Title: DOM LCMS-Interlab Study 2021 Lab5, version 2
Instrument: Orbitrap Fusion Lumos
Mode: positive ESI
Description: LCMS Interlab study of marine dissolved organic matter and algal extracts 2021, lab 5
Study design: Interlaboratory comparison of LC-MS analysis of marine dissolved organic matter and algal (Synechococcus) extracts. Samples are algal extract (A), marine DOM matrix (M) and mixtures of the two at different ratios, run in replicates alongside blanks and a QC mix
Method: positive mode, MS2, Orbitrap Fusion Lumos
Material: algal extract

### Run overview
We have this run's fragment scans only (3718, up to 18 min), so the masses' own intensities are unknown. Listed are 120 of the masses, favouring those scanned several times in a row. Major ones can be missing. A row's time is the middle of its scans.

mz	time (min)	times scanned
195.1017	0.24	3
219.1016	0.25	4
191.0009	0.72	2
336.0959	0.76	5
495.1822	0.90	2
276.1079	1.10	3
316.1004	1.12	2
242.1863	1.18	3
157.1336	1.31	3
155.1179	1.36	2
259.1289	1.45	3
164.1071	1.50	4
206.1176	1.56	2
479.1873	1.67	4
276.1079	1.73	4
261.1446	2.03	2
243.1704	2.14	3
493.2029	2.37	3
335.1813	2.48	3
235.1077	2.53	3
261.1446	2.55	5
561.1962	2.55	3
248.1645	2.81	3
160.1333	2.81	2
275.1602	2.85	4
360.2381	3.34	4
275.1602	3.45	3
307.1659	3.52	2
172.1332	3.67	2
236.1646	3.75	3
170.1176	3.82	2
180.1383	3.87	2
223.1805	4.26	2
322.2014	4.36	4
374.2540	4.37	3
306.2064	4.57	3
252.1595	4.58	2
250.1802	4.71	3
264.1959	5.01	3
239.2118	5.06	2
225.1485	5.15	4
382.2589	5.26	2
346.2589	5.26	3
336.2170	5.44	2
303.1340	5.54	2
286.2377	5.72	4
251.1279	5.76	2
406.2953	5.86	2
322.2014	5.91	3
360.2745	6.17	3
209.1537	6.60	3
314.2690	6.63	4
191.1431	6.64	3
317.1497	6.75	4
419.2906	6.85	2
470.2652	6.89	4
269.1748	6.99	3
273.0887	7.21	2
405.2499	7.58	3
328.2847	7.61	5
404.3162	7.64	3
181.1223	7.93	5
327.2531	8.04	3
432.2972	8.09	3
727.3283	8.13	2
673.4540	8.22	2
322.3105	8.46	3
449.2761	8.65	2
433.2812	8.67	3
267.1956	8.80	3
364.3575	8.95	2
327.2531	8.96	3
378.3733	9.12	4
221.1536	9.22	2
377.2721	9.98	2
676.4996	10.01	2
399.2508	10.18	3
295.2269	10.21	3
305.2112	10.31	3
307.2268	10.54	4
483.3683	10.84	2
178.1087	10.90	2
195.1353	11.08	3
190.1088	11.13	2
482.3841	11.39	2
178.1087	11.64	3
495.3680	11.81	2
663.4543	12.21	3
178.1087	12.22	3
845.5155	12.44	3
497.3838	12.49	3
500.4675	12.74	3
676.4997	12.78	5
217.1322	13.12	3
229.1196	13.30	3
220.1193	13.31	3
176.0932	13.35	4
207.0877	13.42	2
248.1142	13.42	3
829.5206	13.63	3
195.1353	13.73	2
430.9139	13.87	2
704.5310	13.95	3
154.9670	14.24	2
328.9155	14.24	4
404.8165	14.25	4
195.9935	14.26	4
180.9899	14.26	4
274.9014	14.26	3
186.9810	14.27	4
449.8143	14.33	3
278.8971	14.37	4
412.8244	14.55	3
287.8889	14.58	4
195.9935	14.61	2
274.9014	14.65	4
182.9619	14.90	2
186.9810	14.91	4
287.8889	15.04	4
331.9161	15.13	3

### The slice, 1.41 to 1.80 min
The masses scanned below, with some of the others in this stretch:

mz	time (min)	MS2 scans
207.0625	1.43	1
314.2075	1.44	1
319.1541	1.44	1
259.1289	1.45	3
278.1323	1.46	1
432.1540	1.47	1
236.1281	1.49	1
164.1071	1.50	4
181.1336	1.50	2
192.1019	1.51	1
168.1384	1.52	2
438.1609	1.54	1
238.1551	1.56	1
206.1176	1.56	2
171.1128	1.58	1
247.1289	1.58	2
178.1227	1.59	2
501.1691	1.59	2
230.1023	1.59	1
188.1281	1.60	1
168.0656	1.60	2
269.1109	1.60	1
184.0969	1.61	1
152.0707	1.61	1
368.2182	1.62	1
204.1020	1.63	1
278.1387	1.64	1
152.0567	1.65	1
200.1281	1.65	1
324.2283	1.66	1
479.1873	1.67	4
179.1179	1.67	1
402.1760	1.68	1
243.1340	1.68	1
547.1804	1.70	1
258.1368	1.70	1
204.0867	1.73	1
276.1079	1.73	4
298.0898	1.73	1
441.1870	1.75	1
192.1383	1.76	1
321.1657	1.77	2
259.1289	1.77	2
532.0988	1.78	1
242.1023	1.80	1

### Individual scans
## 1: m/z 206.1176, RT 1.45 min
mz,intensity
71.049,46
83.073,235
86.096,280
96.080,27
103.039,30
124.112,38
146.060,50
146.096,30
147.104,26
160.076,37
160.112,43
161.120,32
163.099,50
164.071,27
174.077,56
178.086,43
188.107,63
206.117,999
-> Tentative composition C12H16NO2+.
Peaks: m/z 71.049 C4H7O+; m/z 86.096 C5H12N+; m/z 96.080 C6H10N+; m/z 124.112 C8H14N+; m/z 146.060 C9H8NO+; m/z 146.096 C10H12N+; m/z 160.076 C10H10NO+; m/z 160.112 C11H14N+; m/z 161.120 C11H15N+•; m/z 163.099 C10H13NO+•; m/z 164.071 C9H10NO2+; m/z 178.086 C10H12NO2+; m/z 188.107 C12H14NO+; m/z 206.117 precursor

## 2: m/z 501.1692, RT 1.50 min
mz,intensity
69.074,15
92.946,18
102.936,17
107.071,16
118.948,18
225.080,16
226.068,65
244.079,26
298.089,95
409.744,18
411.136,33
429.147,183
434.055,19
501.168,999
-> Likely (NAG)(anNAM)-None, CC(=O)NC1C(OC2C3COC(O3)C(NC(C)=O)C2OC(C)C(=O)O)OC(CO)C(O)C1O (C19H30N2O12, [M+Na]+).
Structure candidates for C19H30N2O12 [M+Na]+, most likely first: (NAG)(anNAM)-None, CC(=O)NC1C(OC2C3COC(O3)C(NC(C)=O)C2OC(C)C(=O)O)OC(CO)C(O)C1O 0.74; not listed 0.26
Peaks: m/z 226.068 C8H13NNaO5+; m/z 244.079 C8H15NNaO6+; m/z 298.089 C11H17NNaO7+; m/z 411.136 C16H24N2NaO9+; m/z 429.147 C16H26N2NaO10+; m/z 501.168 precursor

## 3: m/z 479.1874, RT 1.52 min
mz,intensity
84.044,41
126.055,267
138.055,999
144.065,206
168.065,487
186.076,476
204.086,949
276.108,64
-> Comes out with scan 2, and the two masses fit one molecule, C19H30N2O12, as [M+Na]+ there and [M+H]+ here. Going by this scan only: Likely (NAG)(NAM)-None, CC(=O)NC1C(OC2C(CO)OC(O)C(NC(C)=O)C2OC(C)C(=O)O)OC(CO)C(O)C1O or a close isomer (C19H32N2O13, [M+H-H2O]+). Likely class: Organooxygen compounds.
Structure candidates, most likely first: (NAG)(NAM)-None, CC(=O)NC1C(OC2C(CO)OC(O)C(NC(C)=O)C2OC(C)C(=O)O)OC(CO)C(O)C1O as [M+H-H2O]+ 0.48; (NAG)(anNAM)-None, CC(=O)NC1C(OC2C3COC(O3)C(NC(C)=O)C2OC(C)C(=O)O)OC(CO)C(O)C1O as [M+H]+ 0.07; beta-MurNAc-(1->4)-GlcpNAc, CC(=O)NC1C(O)OC(CO)C(OC2OC(CO)C(O)C(OC(C)C(=O)O)C2NC(C)=O)C1O as [M+H-H2O]+ 0.07; CC(=O)NC1C(OC(=O)C(C)OC2C(O)C(CO)OC(O)C2NC(C)=O)OC(CO)C(O)C1O as [M+H-H2O]+ 0.03; not listed 0.35
Peaks: m/z 84.044 C4H6NO+; m/z 126.055 C6H8NO2+; m/z 138.055 C7H8NO2+; m/z 144.065 C6H10NO3+; m/z 168.065 C8H10NO3+; m/z 186.076 C8H12NO4+; m/z 204.086 C8H14NO5+; m/z 276.108 C11H18NO7+

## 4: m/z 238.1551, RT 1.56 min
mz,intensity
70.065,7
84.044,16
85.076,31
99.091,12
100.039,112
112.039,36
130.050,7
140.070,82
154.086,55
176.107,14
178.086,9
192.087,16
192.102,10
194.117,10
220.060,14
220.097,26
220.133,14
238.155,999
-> Tentative composition C12H20N3O2+.
Peaks: m/z 70.065 C4H8N+; m/z 84.044 C4H6NO+; m/z 85.076 C4H9N2+; m/z 99.091 C5H11N2+; m/z 100.039 C4H6NO2+; m/z 112.039 C5H6NO2+; m/z 140.070 C7H10NO2+; m/z 154.086 C8H12NO2+; m/z 176.107 C11H14NO+; m/z 178.086 C10H12NO2+; m/z 192.102 C11H14NO2+; m/z 194.117 C11H16NO2+; m/z 238.155 precursor

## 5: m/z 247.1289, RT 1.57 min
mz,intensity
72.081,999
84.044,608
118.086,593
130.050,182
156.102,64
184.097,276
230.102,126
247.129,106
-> Likely gamma-glutamylvaline, CC(C)C(NC(=O)CCC(N)C(=O)O)C(=O)O (C10H18N2O5, [M+H]+). Likely class: Carboxylic acids and derivatives.
Structure candidates for C10H18N2O5 [M+H]+, most likely first: gamma-glutamylvaline, CC(C)C(NC(=O)CCC(N)C(=O)O)C(=O)O 0.71; 2-amino-5-[[(1S)-1-carboxybutyl]amino]-5-oxopentanoic acid, CCCC(NC(=O)CCC(N)C(=O)O)C(=O)O 0.04; not listed 0.25
Peaks: m/z 72.081 C4H10N+ valine immonium; m/z 84.044 C4H6NO+; m/z 118.086 C5H12NO2+ (piece *NC(C(=O)O)C(C)C); m/z 130.050 C5H8NO3+ (piece *C(=O)CCC(N)C(=O)O); m/z 156.102 C8H14NO2+; m/z 184.097 C9H14NO3+; m/z 230.102 C10H16NO5+; m/z 247.129 precursor

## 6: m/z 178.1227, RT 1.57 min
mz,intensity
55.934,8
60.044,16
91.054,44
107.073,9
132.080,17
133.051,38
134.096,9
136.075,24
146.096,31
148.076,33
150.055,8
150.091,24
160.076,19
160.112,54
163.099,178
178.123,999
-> Composition C11H16NO+; not identified further.
Peaks: m/z 60.044 C2H6NO+; m/z 91.054 C7H7+; m/z 132.080 C9H10N+; m/z 134.096 C9H12N+; m/z 136.075 C8H10NO+; m/z 146.096 C10H12N+; m/z 148.076 C9H10NO+; m/z 150.091 C9H12NO+; m/z 160.112 C11H14N+; m/z 163.099 C10H13NO+•; m/z 178.123 precursor

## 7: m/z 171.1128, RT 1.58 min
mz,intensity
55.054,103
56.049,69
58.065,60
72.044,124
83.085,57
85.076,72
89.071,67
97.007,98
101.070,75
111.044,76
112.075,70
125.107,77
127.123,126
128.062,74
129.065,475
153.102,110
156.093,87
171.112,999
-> Composition C8H15N2O2+; not identified further.
Peaks: m/z 55.054 C4H7+; m/z 56.049 C3H6N+; m/z 58.065 C3H8N+; m/z 72.044 C3H6NO+; m/z 83.085 C6H11+; m/z 85.076 C4H9N2+; m/z 89.071 C3H9N2O+; m/z 101.070 C4H9N2O+; m/z 111.044 C6H7O2+; m/z 112.075 C6H10NO+; m/z 125.107 C7H13N2+; m/z 127.123 C7H15N2+; m/z 129.065 C5H9N2O2+; m/z 153.102 C8H13N2O+; m/z 171.112 precursor

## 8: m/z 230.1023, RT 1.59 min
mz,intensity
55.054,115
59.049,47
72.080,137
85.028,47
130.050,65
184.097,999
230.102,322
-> Ion C10H16NO5+, likely [M+H]+ of C10H15NO5; structure open. Likely class: Carboxylic acids and derivatives.
Structure candidates for C10H15NO5 [M+H]+, most likely first: CC(C)C(C(=O)O)N1C(=O)CCC1C(=O)O (in silico) 0.16; CC(C)C(C(=O)O)N1CC(C(=O)O)CC1=O 0.05; not listed 0.79
Peaks: m/z 55.054 C4H7+; m/z 59.049 C3H7O+; m/z 72.080 C4H10N+; m/z 85.028 C4H5O2+; m/z 130.050 C5H8NO3+; m/z 184.097 C9H14NO3+; m/z 230.102 precursor

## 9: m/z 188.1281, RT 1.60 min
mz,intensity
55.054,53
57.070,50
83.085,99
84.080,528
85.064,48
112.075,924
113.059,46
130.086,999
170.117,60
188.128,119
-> [M+H]+ of C9H17NO3; best candidate, uncertain: CC(=O)CC(C)NCCCC(=O)O. Likely class: Carboxylic acids and derivatives.
Structure candidates for C9H17NO3 [M+H]+, most likely first: CC(=O)CC(C)NCCCC(=O)O 0.56; CC(=O)CC(C)NC(C)(C)C(=O)O 0.13; not listed 0.31
Peaks: m/z 55.054 C4H7+; m/z 57.070 C4H9+; m/z 83.085 C6H11+; m/z 84.080 C5H10N+; m/z 85.064 C5H9O+; m/z 112.075 C6H10NO+; m/z 113.059 C6H9O2+; m/z 130.086 C6H12NO2+; m/z 170.117 C9H16NO2+; m/z 188.128 precursor

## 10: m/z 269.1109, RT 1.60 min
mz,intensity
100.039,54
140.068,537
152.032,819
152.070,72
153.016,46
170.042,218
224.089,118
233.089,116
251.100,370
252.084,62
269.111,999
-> Elutes with scan 5, and together they fit one molecule, C10H18N2O5, as [M+H]+ there and [M+Na]+ here. The ion is then C10H18N2NaO5+.
Structure candidates for C10H18N2O5 [M+Na]+, most likely first: gamma-glutamylvaline, CC(C)C(NC(=O)CCC(N)C(=O)O)C(=O)O 0.09; CC(C)C(N)C(=O)OC(=O)CCC(N)C(=O)O 0.07; not listed 0.84
Peaks: m/z 100.039 C4H6NO2+; m/z 140.068 C5H11NNaO2+; m/z 152.032 C5H7NNaO3+; m/z 152.070 C8H10NO2+; m/z 153.016 C5H6NaO4+; m/z 170.042 C5H9NNaO4+; m/z 224.089 C9H15NNaO4+; m/z 251.100 C10H16N2NaO4+; m/z 252.084 C10H15NNaO5+; m/z 269.111 precursor

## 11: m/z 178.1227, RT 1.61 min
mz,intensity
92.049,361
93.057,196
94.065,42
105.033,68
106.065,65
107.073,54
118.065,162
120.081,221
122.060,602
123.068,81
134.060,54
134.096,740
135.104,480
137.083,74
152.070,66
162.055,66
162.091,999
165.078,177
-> Composition C11H16NO+; not identified further.
Peaks: m/z 92.049 C6H6N+; m/z 93.057 C6H7N+•; m/z 94.065 C6H8N+; m/z 105.033 C7H5O+; m/z 106.065 C7H8N+; m/z 118.065 C8H8N+; m/z 120.081 C8H10N+; m/z 122.060 C7H8NO+; m/z 134.060 C8H8NO+; m/z 134.096 C9H12N+; m/z 135.104 C9H13N+•; m/z 162.091 C10H12NO+

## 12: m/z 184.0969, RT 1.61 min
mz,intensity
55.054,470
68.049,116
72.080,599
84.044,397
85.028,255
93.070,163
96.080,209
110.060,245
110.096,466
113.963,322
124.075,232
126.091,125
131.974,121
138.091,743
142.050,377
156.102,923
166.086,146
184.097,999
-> Composition C9H14NO3+; not identified further. May be an in-source fragment.
Peaks: m/z 55.054 C4H7+; m/z 68.049 C4H6N+; m/z 72.080 C4H10N+; m/z 84.044 C4H6NO+; m/z 85.028 C4H5O2+; m/z 93.070 C7H9+; m/z 96.080 C6H10N+; m/z 110.060 C6H8NO+; m/z 110.096 C7H12N+; m/z 124.075 C7H10NO+; m/z 126.091 C7H12NO+; m/z 138.091 C8H12NO+; m/z 142.050 C6H8NO3+; m/z 156.102 C8H14NO2+; m/z 166.086 C9H12NO2+; m/z 184.097 precursor

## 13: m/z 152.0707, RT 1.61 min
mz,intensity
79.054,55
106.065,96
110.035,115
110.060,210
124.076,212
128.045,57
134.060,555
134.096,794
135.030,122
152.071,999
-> Composition C8H10NO2+; not identified further.
Peaks: m/z 79.054 C6H7+; m/z 106.065 C7H8N+; m/z 110.060 C6H8NO+; m/z 124.076 C7H10NO+; m/z 134.060 C8H8NO+; m/z 152.071 precursor

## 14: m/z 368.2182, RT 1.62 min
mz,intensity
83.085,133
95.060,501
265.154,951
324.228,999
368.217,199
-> Formula only (level 4): C18H29N3O5, [M+H]+.
Peaks: m/z 83.085 C6H11+; m/z 95.060 C5H7N2+; m/z 265.154 C14H21N2O3+; m/z 324.228 C17H30N3O3+; m/z 368.217 precursor

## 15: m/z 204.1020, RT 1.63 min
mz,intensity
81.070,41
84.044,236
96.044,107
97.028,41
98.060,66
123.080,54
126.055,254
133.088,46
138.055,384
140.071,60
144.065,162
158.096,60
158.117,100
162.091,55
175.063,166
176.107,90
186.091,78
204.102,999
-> Composition C12H14NO2+; not identified further.
Peaks: m/z 81.070 C6H9+; m/z 84.044 C4H6NO+; m/z 96.044 C5H6NO+; m/z 97.028 C5H5O2+; m/z 98.060 C5H8NO+; m/z 123.080 C8H11O+; m/z 126.055 C6H8NO2+; m/z 138.055 C7H8NO2+; m/z 140.071 C7H10NO2+; m/z 158.096 C11H12N+; m/z 162.091 C10H12NO+; m/z 175.063 C10H9NO2+•; m/z 176.107 C11H14NO+; m/z 186.091 C12H12NO+; m/z 204.102 precursor

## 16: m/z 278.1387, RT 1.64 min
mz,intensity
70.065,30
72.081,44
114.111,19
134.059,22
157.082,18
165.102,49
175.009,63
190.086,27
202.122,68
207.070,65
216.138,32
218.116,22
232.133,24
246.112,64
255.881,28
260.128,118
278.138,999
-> Composition C15H20NO4+; not identified further.
Peaks: m/z 70.065 C4H8N+; m/z 72.081 C4H10N+; m/z 134.059 C8H8NO+; m/z 190.086 C11H12NO2+; m/z 202.122 C13H16NO+; m/z 216.138 C14H18NO+; m/z 218.116 C13H16NO2+; m/z 232.133 C14H18NO2+; m/z 246.112 C14H16NO3+; m/z 260.128 C15H18NO3+; m/z 278.138 precursor

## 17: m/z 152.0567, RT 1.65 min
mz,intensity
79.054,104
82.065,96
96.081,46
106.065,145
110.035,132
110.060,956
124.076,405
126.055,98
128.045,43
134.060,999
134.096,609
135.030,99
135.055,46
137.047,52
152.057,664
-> Composition C5H6N5O+; not identified further.

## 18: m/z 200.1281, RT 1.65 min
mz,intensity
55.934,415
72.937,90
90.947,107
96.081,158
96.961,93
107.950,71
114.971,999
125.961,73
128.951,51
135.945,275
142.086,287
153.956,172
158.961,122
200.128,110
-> Tentative composition C10H18NO3+. This spectrum alone may not be enough to confirm it. Much of the strong signal is not assigned to this ion.

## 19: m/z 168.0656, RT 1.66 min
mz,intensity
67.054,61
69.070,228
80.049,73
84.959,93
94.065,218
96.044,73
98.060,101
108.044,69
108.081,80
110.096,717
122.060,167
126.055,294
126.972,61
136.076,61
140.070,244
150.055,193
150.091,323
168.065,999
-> Composition C8H10NO3+; not identified further.
Peaks: m/z 67.054 C5H7+; m/z 69.070 C5H9+; m/z 80.049 C5H6N+; m/z 94.065 C6H8N+; m/z 96.044 C5H6NO+; m/z 98.060 C5H8NO+; m/z 108.044 C6H6NO+; m/z 122.060 C7H8NO+; m/z 126.055 C6H8NO2+; m/z 140.070 C7H10NO2+; m/z 150.055 C8H8NO2+; m/z 168.065 precursor

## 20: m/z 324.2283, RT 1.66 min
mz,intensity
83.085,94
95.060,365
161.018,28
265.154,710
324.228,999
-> Precursor ion composition C17H30N3O3+; no structure assigned.
Peaks: m/z 83.085 C6H11+; m/z 95.060 C5H7N2+; m/z 265.154 C14H21N2O3+; m/z 324.228 precursor

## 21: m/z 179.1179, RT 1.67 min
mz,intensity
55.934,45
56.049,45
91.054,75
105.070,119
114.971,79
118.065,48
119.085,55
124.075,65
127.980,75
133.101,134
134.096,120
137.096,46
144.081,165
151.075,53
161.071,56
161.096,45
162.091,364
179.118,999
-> Composition C10H15N2O+; not identified further.
Peaks: m/z 56.049 C3H6N+; m/z 91.054 C7H7+; m/z 105.070 C8H9+; m/z 118.065 C8H8N+; m/z 119.085 C9H11+; m/z 124.075 C7H10NO+; m/z 134.096 C9H12N+; m/z 137.096 C9H13O+; m/z 144.081 C10H10N+; m/z 162.091 C10H12NO+; m/z 179.118 precursor

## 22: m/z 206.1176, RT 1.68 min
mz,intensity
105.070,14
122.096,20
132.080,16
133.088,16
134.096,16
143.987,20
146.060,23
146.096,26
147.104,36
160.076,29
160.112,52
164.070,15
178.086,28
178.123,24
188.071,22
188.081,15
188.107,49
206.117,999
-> Tentative composition C12H16NO2+.
Peaks: m/z 105.070 C8H9+; m/z 122.096 C8H12N+; m/z 132.080 C9H10N+; m/z 134.096 C9H12N+; m/z 146.060 C9H8NO+; m/z 146.096 C10H12N+; m/z 147.104 C10H13N+•; m/z 160.076 C10H10NO+; m/z 160.112 C11H14N+; m/z 164.070 C9H10NO2+; m/z 178.086 C10H12NO2+; m/z 178.123 C11H16NO+; m/z 188.107 C12H14NO+; m/z 206.117 precursor

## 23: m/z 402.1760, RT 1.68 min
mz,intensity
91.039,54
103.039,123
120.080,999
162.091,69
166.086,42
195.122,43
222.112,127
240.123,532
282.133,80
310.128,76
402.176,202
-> Composition C18H28NO9+; not identified further.
Peaks: m/z 91.039 C3H7O3+; m/z 103.039 C4H7O3+; m/z 120.080 C8H10N+; m/z 162.091 C10H12NO+; m/z 166.086 C9H12NO2+; m/z 195.122 C8H19O5+; m/z 222.112 C12H16NO3+; m/z 240.123 C12H18NO4+; m/z 282.133 C14H20NO5+; m/z 310.128 C15H20NO6+; m/z 402.176 precursor

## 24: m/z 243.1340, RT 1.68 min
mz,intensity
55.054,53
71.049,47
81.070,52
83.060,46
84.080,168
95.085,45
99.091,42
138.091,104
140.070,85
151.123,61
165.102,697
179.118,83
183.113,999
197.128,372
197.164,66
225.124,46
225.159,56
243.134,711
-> Composition C11H19N2O4+; not identified further.
Peaks: m/z 55.054 C4H7+; m/z 71.049 C4H7O+; m/z 81.070 C6H9+; m/z 83.060 C4H7N2+; m/z 84.080 C5H10N+; m/z 95.085 C7H11+; m/z 99.091 C5H11N2+; m/z 138.091 C8H12NO+; m/z 140.070 C7H10NO2+; m/z 151.123 C9H15N2+; m/z 165.102 C9H13N2O+; m/z 179.118 C10H15N2O+; m/z 183.113 C9H15N2O2+; m/z 197.128 C10H17N2O2+; m/z 243.134 precursor

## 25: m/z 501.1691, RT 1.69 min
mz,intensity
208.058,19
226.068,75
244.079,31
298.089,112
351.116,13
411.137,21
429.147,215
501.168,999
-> Likely (NAG)(anNAM)-None, CC(=O)NC1C(OC2C3COC(O3)C(NC(C)=O)C2OC(C)C(=O)O)OC(CO)C(O)C1O (C19H30N2O12, [M+Na]+).
Structure candidates for C19H30N2O12 [M+Na]+, most likely first: (NAG)(anNAM)-None, CC(=O)NC1C(OC2C3COC(O3)C(NC(C)=O)C2OC(C)C(=O)O)OC(CO)C(O)C1O 0.77; not listed 0.23
Peaks: m/z 208.058 C8H11NNaO4+; m/z 226.068 C8H13NNaO5+; m/z 244.079 C8H15NNaO6+; m/z 298.089 C11H17NNaO7+; m/z 351.116 C14H20N2NaO7+; m/z 411.137 C16H24N2NaO9+; m/z 429.147 C16H26N2NaO10+; m/z 501.168 precursor

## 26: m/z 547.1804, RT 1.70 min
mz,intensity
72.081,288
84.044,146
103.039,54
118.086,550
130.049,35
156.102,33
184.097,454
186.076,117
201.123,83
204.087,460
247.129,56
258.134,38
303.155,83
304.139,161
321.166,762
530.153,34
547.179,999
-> Fragments with one fitting formula: 118.086 C5H12NO2+, 103.039 C4H7O3+, 84.044 C4H6NO+, 72.081 C4H10N+. Possible markers: 84.044 (glutamate or glutamine fragment). Candidate ion formulas, none certain: C26H28N4NaO8+, score 0.40. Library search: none.

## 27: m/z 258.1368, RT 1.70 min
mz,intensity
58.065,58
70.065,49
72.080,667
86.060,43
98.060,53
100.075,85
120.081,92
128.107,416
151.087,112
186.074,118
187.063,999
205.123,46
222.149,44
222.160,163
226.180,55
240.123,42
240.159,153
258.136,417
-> Neutral losses: HCl to 222.160. Fragments with one fitting formula: 151.087 C8H11N2O+, 128.107 C7H14NO+, 120.081 C8H10N+, 100.075 C5H10NO+, 98.060 C5H8NO+, 72.080 C4H10N+, 58.065 C3H8N+. Candidate ion formulas, none certain: C12H21ClN3O+, score 0.16. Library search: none.

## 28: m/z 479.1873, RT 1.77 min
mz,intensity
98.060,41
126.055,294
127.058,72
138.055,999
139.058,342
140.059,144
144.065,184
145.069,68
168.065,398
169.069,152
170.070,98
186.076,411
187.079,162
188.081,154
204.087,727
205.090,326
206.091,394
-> This mass peaks at the same time as that of scan 2, and together they fit one molecule, C19H30N2O12, as [M+Na]+ there and [M+H]+ here. From this scan alone: Likely (NAG)(NAM)-None, CC(=O)NC1C(OC2C(CO)OC(O)C(NC(C)=O)C2OC(C)C(=O)O)OC(CO)C(O)C1O or a close isomer (C19H32N2O13, [M+H-H2O]+). A better scan would help confirm this.
Structure candidates, most likely first: (NAG)(NAM)-None, CC(=O)NC1C(OC2C(CO)OC(O)C(NC(C)=O)C2OC(C)C(=O)O)OC(CO)C(O)C1O as [M+H-H2O]+ 0.13; (NAG)(anNAM)-None, CC(=O)NC1C(OC2C3COC(O3)C(NC(C)=O)C2OC(C)C(=O)O)OC(CO)C(O)C1O as [M+H]+ 0.04; not listed 0.83
Peaks: m/z 98.060 C5H8NO+; m/z 126.055 C6H8NO2+; m/z 138.055 C7H8NO2+; m/z 144.065 C6H10NO3+; m/z 168.065 C8H10NO3+; m/z 186.076 C8H12NO4+; m/z 204.087 C8H14NO5+

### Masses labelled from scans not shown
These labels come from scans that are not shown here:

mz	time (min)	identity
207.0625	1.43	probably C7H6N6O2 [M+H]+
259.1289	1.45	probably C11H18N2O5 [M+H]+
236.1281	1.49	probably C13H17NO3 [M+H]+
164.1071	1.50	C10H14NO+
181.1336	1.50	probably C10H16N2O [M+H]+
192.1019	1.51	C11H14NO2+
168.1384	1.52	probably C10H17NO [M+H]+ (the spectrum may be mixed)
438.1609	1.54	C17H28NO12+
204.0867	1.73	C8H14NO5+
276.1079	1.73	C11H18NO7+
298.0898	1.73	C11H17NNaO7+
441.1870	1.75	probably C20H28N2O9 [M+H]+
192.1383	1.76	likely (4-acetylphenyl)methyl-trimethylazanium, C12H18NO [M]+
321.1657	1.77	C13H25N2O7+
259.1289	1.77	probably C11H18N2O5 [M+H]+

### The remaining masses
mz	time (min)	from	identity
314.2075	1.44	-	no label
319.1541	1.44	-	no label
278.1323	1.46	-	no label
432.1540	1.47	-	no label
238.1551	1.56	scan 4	tentatively C12H20N3O2+
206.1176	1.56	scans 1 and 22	tentatively C12H16NO2+
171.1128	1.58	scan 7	C8H15N2O2+
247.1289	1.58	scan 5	likely gamma-glutamylvaline, C10H18N2O5 [M+H]+
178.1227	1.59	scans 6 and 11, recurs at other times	C11H16NO+ (perhaps background, or a peak's tail)
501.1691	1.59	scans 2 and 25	likely (NAG)(anNAM)-None, C19H30N2O12 [M+Na]+
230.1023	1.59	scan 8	probably C10H15NO5 [M+H]+
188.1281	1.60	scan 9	tentatively CC(=O)CC(C)NCCCC(=O)O, C9H17NO3 [M+H]+
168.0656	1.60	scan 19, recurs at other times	C8H10NO3+ (perhaps background, or a peak's tail)
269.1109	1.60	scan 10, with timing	probably [M+Na]+ of the molecule that gives 247.1289 (likely gamma-glutamylvaline)
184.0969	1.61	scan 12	C9H14NO3+
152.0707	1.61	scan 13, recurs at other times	C8H10NO2+ (perhaps background, or a peak's tail)
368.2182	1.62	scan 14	probably C18H29N3O5 [M+H]+
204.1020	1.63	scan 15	C12H14NO2+
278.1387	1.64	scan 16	C15H20NO4+
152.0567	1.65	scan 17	probably C5H6N5O+
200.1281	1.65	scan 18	tentatively C10H18NO3+ (the spectrum may be mixed)
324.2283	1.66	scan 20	C17H30N3O3+
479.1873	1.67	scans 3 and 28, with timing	likely (NAG)(NAM)-None or an isomer, C19H32N2O13 [M+H-H2O]+, though it may just be [M+H]+ of the molecule that gives 501.1691 (likely (NAG)(anNAM)-None)
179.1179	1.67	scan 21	C10H15N2O+
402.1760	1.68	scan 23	C18H28NO9+
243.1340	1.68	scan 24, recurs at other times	C11H19N2O4+ (perhaps background, or a peak's tail)
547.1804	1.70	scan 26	no label
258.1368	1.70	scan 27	no label
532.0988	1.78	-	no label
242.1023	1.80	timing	probably [M+H-NH3]+ of the molecule that gives 259.1289 (C11H18N2O5)

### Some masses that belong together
- At 1.58 min, 2 masses probably come from one molecule, likely gamma-glutamylvaline (C10H18N2O5): 247.1289 [M+H]+ and 269.1109 [M+Na]+.
- At 1.77 min, 2 masses probably come from one molecule, C11H18N2O5: 259.1289 [M+H]+ and 242.1023 [M+H-NH3]+.